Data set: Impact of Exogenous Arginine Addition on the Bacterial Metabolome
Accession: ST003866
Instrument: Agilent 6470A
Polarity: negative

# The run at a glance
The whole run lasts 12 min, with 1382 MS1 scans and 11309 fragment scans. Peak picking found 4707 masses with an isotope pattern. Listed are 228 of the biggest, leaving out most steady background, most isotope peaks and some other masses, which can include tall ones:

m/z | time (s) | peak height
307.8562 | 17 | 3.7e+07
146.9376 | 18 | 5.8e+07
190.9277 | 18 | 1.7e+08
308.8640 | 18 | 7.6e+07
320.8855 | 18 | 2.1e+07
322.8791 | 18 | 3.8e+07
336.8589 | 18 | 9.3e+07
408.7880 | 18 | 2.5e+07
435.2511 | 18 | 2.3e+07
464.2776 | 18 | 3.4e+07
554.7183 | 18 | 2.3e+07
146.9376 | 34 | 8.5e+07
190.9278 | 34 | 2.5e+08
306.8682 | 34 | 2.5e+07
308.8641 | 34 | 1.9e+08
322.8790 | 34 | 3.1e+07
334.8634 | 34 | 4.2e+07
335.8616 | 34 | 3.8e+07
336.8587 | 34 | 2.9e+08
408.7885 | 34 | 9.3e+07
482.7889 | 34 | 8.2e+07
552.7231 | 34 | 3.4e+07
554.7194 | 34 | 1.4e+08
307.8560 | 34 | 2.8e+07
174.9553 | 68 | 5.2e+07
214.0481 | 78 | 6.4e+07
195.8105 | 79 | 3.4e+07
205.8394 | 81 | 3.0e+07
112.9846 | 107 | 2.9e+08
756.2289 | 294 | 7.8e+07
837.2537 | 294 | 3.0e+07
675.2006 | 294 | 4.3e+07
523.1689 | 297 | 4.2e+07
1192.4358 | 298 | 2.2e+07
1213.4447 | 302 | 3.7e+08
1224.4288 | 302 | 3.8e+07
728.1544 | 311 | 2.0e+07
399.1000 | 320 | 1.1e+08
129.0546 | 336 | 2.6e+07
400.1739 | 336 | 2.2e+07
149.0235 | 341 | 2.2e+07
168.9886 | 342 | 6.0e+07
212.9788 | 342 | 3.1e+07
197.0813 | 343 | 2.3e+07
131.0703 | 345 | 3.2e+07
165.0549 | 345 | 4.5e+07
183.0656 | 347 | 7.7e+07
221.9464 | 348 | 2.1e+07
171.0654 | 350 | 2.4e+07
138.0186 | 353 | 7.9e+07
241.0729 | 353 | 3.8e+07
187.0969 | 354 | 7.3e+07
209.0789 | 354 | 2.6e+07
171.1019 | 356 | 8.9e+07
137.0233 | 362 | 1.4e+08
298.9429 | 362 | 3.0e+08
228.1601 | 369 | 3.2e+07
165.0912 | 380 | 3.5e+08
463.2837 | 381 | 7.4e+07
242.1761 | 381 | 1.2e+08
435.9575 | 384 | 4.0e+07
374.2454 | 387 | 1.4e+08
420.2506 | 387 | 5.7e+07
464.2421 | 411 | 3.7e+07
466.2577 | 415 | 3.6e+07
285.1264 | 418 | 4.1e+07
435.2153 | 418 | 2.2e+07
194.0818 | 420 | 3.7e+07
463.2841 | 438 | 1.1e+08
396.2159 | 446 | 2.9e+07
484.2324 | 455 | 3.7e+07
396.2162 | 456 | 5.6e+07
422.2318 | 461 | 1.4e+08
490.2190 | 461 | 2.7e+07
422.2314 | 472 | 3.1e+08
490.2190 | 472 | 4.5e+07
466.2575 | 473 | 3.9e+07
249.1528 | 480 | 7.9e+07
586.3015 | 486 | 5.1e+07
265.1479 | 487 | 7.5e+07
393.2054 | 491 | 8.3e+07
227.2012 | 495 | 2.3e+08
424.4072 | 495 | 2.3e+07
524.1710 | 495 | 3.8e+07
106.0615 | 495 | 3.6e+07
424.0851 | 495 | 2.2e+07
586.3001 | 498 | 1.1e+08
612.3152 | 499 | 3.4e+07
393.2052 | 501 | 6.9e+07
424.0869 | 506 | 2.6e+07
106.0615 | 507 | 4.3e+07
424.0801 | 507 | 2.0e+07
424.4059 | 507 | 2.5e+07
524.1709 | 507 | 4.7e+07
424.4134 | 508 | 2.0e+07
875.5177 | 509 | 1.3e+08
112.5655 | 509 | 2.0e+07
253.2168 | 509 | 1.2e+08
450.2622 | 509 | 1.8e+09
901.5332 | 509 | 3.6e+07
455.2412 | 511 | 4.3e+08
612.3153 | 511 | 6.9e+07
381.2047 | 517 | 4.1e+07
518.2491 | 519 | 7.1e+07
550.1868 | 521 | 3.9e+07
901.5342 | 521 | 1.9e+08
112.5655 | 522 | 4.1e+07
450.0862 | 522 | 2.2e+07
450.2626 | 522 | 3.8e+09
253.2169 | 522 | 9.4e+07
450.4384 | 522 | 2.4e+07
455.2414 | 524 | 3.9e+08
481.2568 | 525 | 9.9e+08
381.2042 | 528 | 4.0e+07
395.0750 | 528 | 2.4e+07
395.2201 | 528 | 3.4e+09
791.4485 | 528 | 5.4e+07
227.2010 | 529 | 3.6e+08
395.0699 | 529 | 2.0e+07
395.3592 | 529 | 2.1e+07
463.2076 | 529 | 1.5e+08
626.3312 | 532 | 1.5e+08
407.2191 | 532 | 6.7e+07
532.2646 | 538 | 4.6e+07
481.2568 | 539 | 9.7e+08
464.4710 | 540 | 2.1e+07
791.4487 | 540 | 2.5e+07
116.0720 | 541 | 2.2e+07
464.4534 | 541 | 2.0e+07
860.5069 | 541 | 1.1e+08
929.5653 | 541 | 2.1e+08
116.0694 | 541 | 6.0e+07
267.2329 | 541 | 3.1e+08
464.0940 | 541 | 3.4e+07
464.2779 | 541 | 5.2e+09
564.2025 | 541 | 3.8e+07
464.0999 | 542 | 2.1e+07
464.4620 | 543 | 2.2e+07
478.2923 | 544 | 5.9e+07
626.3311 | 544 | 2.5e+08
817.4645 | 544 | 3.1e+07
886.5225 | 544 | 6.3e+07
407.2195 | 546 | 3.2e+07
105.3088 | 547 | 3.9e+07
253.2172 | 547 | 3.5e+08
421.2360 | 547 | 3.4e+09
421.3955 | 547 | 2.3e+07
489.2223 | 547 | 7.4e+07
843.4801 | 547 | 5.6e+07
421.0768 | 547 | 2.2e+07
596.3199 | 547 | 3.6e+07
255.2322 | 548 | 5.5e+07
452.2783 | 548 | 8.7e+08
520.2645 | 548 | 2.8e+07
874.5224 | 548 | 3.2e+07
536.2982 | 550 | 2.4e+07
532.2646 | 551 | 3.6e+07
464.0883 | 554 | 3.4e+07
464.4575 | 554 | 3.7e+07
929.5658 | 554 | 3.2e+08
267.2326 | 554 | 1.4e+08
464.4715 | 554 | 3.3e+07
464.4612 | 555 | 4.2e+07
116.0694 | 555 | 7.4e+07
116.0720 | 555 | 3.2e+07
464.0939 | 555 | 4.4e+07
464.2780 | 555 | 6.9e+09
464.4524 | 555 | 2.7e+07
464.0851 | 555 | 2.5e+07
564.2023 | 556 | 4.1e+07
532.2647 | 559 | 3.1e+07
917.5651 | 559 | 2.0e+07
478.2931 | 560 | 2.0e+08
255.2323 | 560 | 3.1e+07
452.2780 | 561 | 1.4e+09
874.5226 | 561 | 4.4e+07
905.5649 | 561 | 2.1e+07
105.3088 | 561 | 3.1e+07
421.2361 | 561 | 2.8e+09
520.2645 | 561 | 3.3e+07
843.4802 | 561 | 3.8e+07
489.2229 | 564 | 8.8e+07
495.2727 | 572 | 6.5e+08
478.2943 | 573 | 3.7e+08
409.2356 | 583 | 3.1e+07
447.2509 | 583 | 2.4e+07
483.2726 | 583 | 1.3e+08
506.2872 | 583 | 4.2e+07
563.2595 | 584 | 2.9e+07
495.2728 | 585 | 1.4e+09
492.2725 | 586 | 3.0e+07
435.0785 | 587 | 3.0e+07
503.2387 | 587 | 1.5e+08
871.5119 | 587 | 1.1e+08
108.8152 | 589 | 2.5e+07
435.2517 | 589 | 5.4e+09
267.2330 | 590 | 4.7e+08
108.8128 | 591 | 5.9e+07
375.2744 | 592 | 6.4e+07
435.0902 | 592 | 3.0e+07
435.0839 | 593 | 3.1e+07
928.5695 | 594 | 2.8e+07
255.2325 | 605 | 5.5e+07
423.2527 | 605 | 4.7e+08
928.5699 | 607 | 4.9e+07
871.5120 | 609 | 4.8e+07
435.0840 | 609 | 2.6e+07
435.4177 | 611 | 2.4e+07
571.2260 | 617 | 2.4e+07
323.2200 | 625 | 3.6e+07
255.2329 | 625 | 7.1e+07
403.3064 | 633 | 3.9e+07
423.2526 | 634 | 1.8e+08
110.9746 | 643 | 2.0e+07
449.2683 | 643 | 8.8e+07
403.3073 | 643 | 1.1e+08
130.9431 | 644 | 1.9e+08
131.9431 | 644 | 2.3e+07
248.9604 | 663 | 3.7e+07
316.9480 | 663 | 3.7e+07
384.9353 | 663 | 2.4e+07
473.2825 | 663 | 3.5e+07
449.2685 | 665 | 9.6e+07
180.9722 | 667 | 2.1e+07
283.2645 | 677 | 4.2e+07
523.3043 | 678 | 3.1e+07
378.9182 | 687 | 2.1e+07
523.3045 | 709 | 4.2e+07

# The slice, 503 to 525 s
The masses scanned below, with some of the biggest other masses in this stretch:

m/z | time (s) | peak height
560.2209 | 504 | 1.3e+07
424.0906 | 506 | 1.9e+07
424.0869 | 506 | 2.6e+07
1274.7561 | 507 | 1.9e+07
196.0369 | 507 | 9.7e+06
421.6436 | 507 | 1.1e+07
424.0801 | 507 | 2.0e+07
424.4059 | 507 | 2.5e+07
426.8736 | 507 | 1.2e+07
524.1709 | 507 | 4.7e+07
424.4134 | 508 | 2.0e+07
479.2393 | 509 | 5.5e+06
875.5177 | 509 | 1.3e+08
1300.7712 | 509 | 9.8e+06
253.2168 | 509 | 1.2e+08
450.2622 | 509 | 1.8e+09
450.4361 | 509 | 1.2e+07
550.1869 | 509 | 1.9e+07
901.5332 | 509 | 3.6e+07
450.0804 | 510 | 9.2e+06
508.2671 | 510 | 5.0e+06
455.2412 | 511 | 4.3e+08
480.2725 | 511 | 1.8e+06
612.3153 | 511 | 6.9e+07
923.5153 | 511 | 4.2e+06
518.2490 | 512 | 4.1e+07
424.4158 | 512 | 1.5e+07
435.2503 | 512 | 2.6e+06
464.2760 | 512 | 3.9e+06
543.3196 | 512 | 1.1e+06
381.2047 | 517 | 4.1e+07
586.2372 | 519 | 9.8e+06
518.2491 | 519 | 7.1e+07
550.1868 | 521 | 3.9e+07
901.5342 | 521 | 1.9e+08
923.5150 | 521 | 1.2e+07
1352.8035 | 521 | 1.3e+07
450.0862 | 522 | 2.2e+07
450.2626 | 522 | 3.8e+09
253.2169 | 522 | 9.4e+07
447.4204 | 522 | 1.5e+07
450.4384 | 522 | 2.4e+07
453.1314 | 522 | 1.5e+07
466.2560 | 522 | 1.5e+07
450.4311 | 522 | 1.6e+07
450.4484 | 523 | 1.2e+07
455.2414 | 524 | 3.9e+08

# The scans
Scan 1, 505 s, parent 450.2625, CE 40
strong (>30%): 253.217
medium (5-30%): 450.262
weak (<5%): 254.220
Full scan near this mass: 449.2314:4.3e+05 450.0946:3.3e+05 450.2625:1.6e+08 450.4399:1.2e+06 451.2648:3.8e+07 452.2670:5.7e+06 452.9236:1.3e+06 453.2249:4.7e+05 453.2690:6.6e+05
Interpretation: Lipid: LPE 16:1 (C21H42NO7P, [M-H]-).

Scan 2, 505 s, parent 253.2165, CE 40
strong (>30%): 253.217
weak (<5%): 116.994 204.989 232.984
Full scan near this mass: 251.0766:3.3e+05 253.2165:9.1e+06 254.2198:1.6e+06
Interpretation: Appears at about the same time as scan 1, whose fragments include this mass, so it may be a piece broken off in the ion source. Going by this scan only: Best ion formula, uncertain: C16H29O2-. A better scan would help confirm this.

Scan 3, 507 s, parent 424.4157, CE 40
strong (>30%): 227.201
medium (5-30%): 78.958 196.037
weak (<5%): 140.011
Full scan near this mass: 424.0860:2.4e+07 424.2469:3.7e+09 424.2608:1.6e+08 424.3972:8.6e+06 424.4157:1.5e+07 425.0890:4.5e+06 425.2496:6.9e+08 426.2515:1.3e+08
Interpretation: Formula candidates: C27H54NO2- 0.68. Top candidate: [M-H]- of C27H55NO2. The spectrum may be mixed.

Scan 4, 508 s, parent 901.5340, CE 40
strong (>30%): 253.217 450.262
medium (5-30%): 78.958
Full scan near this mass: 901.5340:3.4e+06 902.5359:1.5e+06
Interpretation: Comes out with scan 1, and together they fit one molecule, C21H42NO7P, as [M-H]- there and [2M-H]- here. So this ion is probably C42H83N2O14P2-.

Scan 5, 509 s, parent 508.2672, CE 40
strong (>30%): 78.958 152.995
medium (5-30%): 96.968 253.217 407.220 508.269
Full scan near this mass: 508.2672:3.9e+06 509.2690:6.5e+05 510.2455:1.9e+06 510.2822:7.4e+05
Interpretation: Probably LPS 17:1, C23H44NO9P, as [M-H]-. (p = 0.89)

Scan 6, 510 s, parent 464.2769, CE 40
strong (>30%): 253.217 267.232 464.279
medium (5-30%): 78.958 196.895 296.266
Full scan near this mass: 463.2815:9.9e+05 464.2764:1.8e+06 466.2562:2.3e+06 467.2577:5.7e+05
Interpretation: A weak lead: LPE 17:1, C22H44NO7P, [M-H]-. (p = 0.55)

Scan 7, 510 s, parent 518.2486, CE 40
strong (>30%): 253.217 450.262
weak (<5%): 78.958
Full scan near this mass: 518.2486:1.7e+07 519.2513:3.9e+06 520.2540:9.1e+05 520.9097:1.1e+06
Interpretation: A weak lead: LPE 16:1, C21H42NO7P, [M-H+HCOONa]-. This ion alone may not settle the call. (p = 0.67)

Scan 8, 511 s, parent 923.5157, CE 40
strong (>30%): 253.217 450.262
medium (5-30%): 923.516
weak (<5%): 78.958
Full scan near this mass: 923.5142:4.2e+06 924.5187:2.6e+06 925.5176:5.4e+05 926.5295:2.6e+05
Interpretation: Comes out with scan 7, and together they fit one molecule, C21H42NO7P, as [M-H+HCOONa]- there and [2M+Na-2H]- here. That would make the ion C42H82N2NaO14P2-.

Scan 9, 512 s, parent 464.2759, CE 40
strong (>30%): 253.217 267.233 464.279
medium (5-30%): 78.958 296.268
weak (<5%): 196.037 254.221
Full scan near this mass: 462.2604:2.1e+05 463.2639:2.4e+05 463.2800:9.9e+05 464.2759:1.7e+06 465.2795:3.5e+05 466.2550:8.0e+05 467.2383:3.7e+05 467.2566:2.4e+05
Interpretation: lysophosphatidylethanolamine; LPE 17:1; C22H44NO7P; [M-H]-. The chain is known only by its carbons and double bonds.

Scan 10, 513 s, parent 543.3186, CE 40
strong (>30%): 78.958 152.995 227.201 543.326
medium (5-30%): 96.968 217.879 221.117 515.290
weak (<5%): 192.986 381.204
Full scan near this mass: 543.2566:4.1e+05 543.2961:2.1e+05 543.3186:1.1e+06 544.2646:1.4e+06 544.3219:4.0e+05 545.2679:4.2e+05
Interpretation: Formula candidates: C27H48N2O7P- 0.29.

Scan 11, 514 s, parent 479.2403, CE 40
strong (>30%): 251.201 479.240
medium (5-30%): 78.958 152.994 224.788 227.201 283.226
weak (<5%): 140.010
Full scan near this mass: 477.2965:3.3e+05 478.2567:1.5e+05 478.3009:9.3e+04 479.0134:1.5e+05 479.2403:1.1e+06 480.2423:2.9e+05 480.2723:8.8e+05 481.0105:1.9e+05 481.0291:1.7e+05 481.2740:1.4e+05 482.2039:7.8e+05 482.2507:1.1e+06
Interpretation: lysophosphatidylglycerol; LPG 16:2; C22H41O9P; [M-H]-.

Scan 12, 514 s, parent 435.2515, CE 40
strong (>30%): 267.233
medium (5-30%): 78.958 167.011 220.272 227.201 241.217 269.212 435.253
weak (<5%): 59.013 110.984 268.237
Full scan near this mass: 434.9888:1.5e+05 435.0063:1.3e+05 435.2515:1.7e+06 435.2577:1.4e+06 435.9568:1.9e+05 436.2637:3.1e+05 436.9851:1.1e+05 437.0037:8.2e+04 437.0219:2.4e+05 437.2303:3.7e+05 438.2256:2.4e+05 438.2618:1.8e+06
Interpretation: Likely formula C21H41O7P ([M-H]-, ion C21H40O7P-). (p = 0.96).
Candidates for C21H41O7P [M-H]-, with the chance of each:
  CCCCCCCC=CCCCCCCCC(=O)OCC(O)COP(=O)(O)OC (in silico) (0.15)
  not listed (0.85)

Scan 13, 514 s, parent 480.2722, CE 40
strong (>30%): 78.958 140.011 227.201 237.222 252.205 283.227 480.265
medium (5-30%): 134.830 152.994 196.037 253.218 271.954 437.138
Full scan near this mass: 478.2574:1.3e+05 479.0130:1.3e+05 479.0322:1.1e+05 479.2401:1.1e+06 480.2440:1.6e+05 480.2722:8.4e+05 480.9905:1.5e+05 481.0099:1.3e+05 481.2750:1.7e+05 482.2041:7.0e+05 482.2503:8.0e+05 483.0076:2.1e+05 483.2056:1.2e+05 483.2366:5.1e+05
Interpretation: Likely formula C22H44NO8P ([M-H]-, ion C22H43NO8P-). (p = 0.96)

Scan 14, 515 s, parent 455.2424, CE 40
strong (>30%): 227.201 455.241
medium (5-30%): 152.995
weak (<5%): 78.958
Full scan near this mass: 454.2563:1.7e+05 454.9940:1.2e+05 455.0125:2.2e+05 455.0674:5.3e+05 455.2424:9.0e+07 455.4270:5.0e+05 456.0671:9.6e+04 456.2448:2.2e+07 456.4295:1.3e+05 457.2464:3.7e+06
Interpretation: [M-H]- of LPG 14:0, C20H41O9P (rule-based lipid annotation).

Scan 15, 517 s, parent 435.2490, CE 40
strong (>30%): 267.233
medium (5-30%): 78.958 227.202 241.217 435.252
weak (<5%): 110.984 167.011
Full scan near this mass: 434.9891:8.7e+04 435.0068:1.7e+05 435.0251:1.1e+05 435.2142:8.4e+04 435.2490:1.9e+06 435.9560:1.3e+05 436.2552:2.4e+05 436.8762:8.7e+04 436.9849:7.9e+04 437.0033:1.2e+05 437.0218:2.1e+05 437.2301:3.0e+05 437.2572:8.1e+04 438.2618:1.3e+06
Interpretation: [M-H]- of LPA 18:1, C21H41O7P. (p = 0.93)

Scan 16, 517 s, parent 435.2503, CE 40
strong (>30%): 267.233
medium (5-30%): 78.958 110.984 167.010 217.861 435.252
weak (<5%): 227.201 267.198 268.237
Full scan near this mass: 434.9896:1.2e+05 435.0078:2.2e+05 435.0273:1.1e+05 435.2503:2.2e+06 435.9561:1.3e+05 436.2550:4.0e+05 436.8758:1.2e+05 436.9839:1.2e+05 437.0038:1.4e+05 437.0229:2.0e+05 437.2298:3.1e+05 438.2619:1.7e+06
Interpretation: [M-H]- of LPA 18:1, C21H41O7P. (p = 0.93)

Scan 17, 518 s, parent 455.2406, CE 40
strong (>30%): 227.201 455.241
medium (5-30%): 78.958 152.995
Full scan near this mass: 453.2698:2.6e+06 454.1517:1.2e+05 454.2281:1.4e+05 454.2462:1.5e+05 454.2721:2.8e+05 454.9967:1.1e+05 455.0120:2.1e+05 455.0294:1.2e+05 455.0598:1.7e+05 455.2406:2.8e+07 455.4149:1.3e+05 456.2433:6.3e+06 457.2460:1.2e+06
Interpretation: [M-H]- of LPG 14:0, C20H41O9P (rule-based lipid annotation). The spectrum gives chain length, not branching or attachment site.

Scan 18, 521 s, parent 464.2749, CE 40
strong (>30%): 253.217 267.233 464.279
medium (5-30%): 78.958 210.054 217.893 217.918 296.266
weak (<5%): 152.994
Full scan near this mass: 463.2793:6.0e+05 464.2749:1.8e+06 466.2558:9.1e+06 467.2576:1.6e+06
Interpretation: Lipid: LPE 17:1 (C22H44NO7P, [M-H]-).

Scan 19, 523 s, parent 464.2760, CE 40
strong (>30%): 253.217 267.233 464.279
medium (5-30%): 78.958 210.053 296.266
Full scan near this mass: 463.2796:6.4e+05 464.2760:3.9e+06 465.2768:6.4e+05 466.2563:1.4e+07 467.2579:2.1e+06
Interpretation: lysophosphatidylethanolamine; LPE 17:1; C22H44NO7P; [M-H]-.

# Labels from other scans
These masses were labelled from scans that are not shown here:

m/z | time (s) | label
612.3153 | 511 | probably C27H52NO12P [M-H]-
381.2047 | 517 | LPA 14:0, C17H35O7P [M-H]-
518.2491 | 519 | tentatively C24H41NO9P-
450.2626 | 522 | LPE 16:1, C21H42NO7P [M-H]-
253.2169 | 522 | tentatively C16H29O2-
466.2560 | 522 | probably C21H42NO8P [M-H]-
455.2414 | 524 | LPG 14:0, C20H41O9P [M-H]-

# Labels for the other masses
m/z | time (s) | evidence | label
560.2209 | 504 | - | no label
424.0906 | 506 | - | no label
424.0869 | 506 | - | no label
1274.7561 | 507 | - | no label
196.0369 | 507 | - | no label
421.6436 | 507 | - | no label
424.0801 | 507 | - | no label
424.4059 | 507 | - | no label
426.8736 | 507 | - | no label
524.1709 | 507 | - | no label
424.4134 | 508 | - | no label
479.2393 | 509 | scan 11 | LPG 16:2, C22H41O9P [M-H]-
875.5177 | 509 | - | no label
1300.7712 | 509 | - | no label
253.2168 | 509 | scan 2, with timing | C16H29O2-, probably an in-source fragment of the molecule that gives 450.2622 (LPE 16:1)
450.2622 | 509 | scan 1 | LPE 16:1, C21H42NO7P [M-H]-
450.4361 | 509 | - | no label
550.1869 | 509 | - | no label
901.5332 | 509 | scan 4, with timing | probably [2M-H]- of the molecule that gives 450.2622 (LPE 16:1)
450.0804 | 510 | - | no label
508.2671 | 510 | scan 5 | likely LPS 17:1, C23H44NO9P [M-H]-
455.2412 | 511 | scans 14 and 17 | LPG 14:0, C20H41O9P [M-H]-
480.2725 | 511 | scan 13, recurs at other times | probably C22H44NO8P [M-H]- (perhaps background, or a peak's tail)
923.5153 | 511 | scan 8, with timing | probably [2M+Na-2H]- of the molecule that gives 518.2490 (tentatively LPE 16:1)
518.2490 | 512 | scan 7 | tentatively LPE 16:1, C21H42NO7P [M-H+HCOONa]-
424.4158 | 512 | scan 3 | no label
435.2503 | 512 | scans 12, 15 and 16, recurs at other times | LPA 18:1, C21H41O7P [M-H]- (perhaps background, or a peak's tail)
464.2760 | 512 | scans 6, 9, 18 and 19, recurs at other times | LPE 17:1, C22H44NO7P [M-H]- (perhaps background, or a peak's tail)
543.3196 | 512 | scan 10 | no label
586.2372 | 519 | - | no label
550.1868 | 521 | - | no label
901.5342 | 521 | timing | probably [2M-H]- of the molecule that gives 450.2626 (LPE 16:1)
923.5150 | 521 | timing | probably [2M+Na-2H]- of the molecule that gives 450.2626 (LPE 16:1)
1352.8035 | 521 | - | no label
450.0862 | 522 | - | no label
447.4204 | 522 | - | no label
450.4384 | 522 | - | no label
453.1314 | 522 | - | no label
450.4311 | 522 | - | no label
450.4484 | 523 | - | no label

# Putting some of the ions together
- At 509 s, 3 masses probably come from one molecule, LPE 16:1 (C21H42NO7P): 450.2622 [M-H]-, 901.5332 [2M-H]- and 253.2168 fragment.
- At 512 s, 2 masses probably come from one molecule, tentatively LPE 16:1 (C21H42NO7P): 518.2490 [M-H+HCOONa]- and 923.5153 [2M+Na-2H]-.
- At 522 s, 3 masses probably come from one molecule, LPE 16:1 (C21H42NO7P): 450.2626 [M-H]-, 901.5342 [2M-H]- and 923.5150 [2M+Na-2H]-.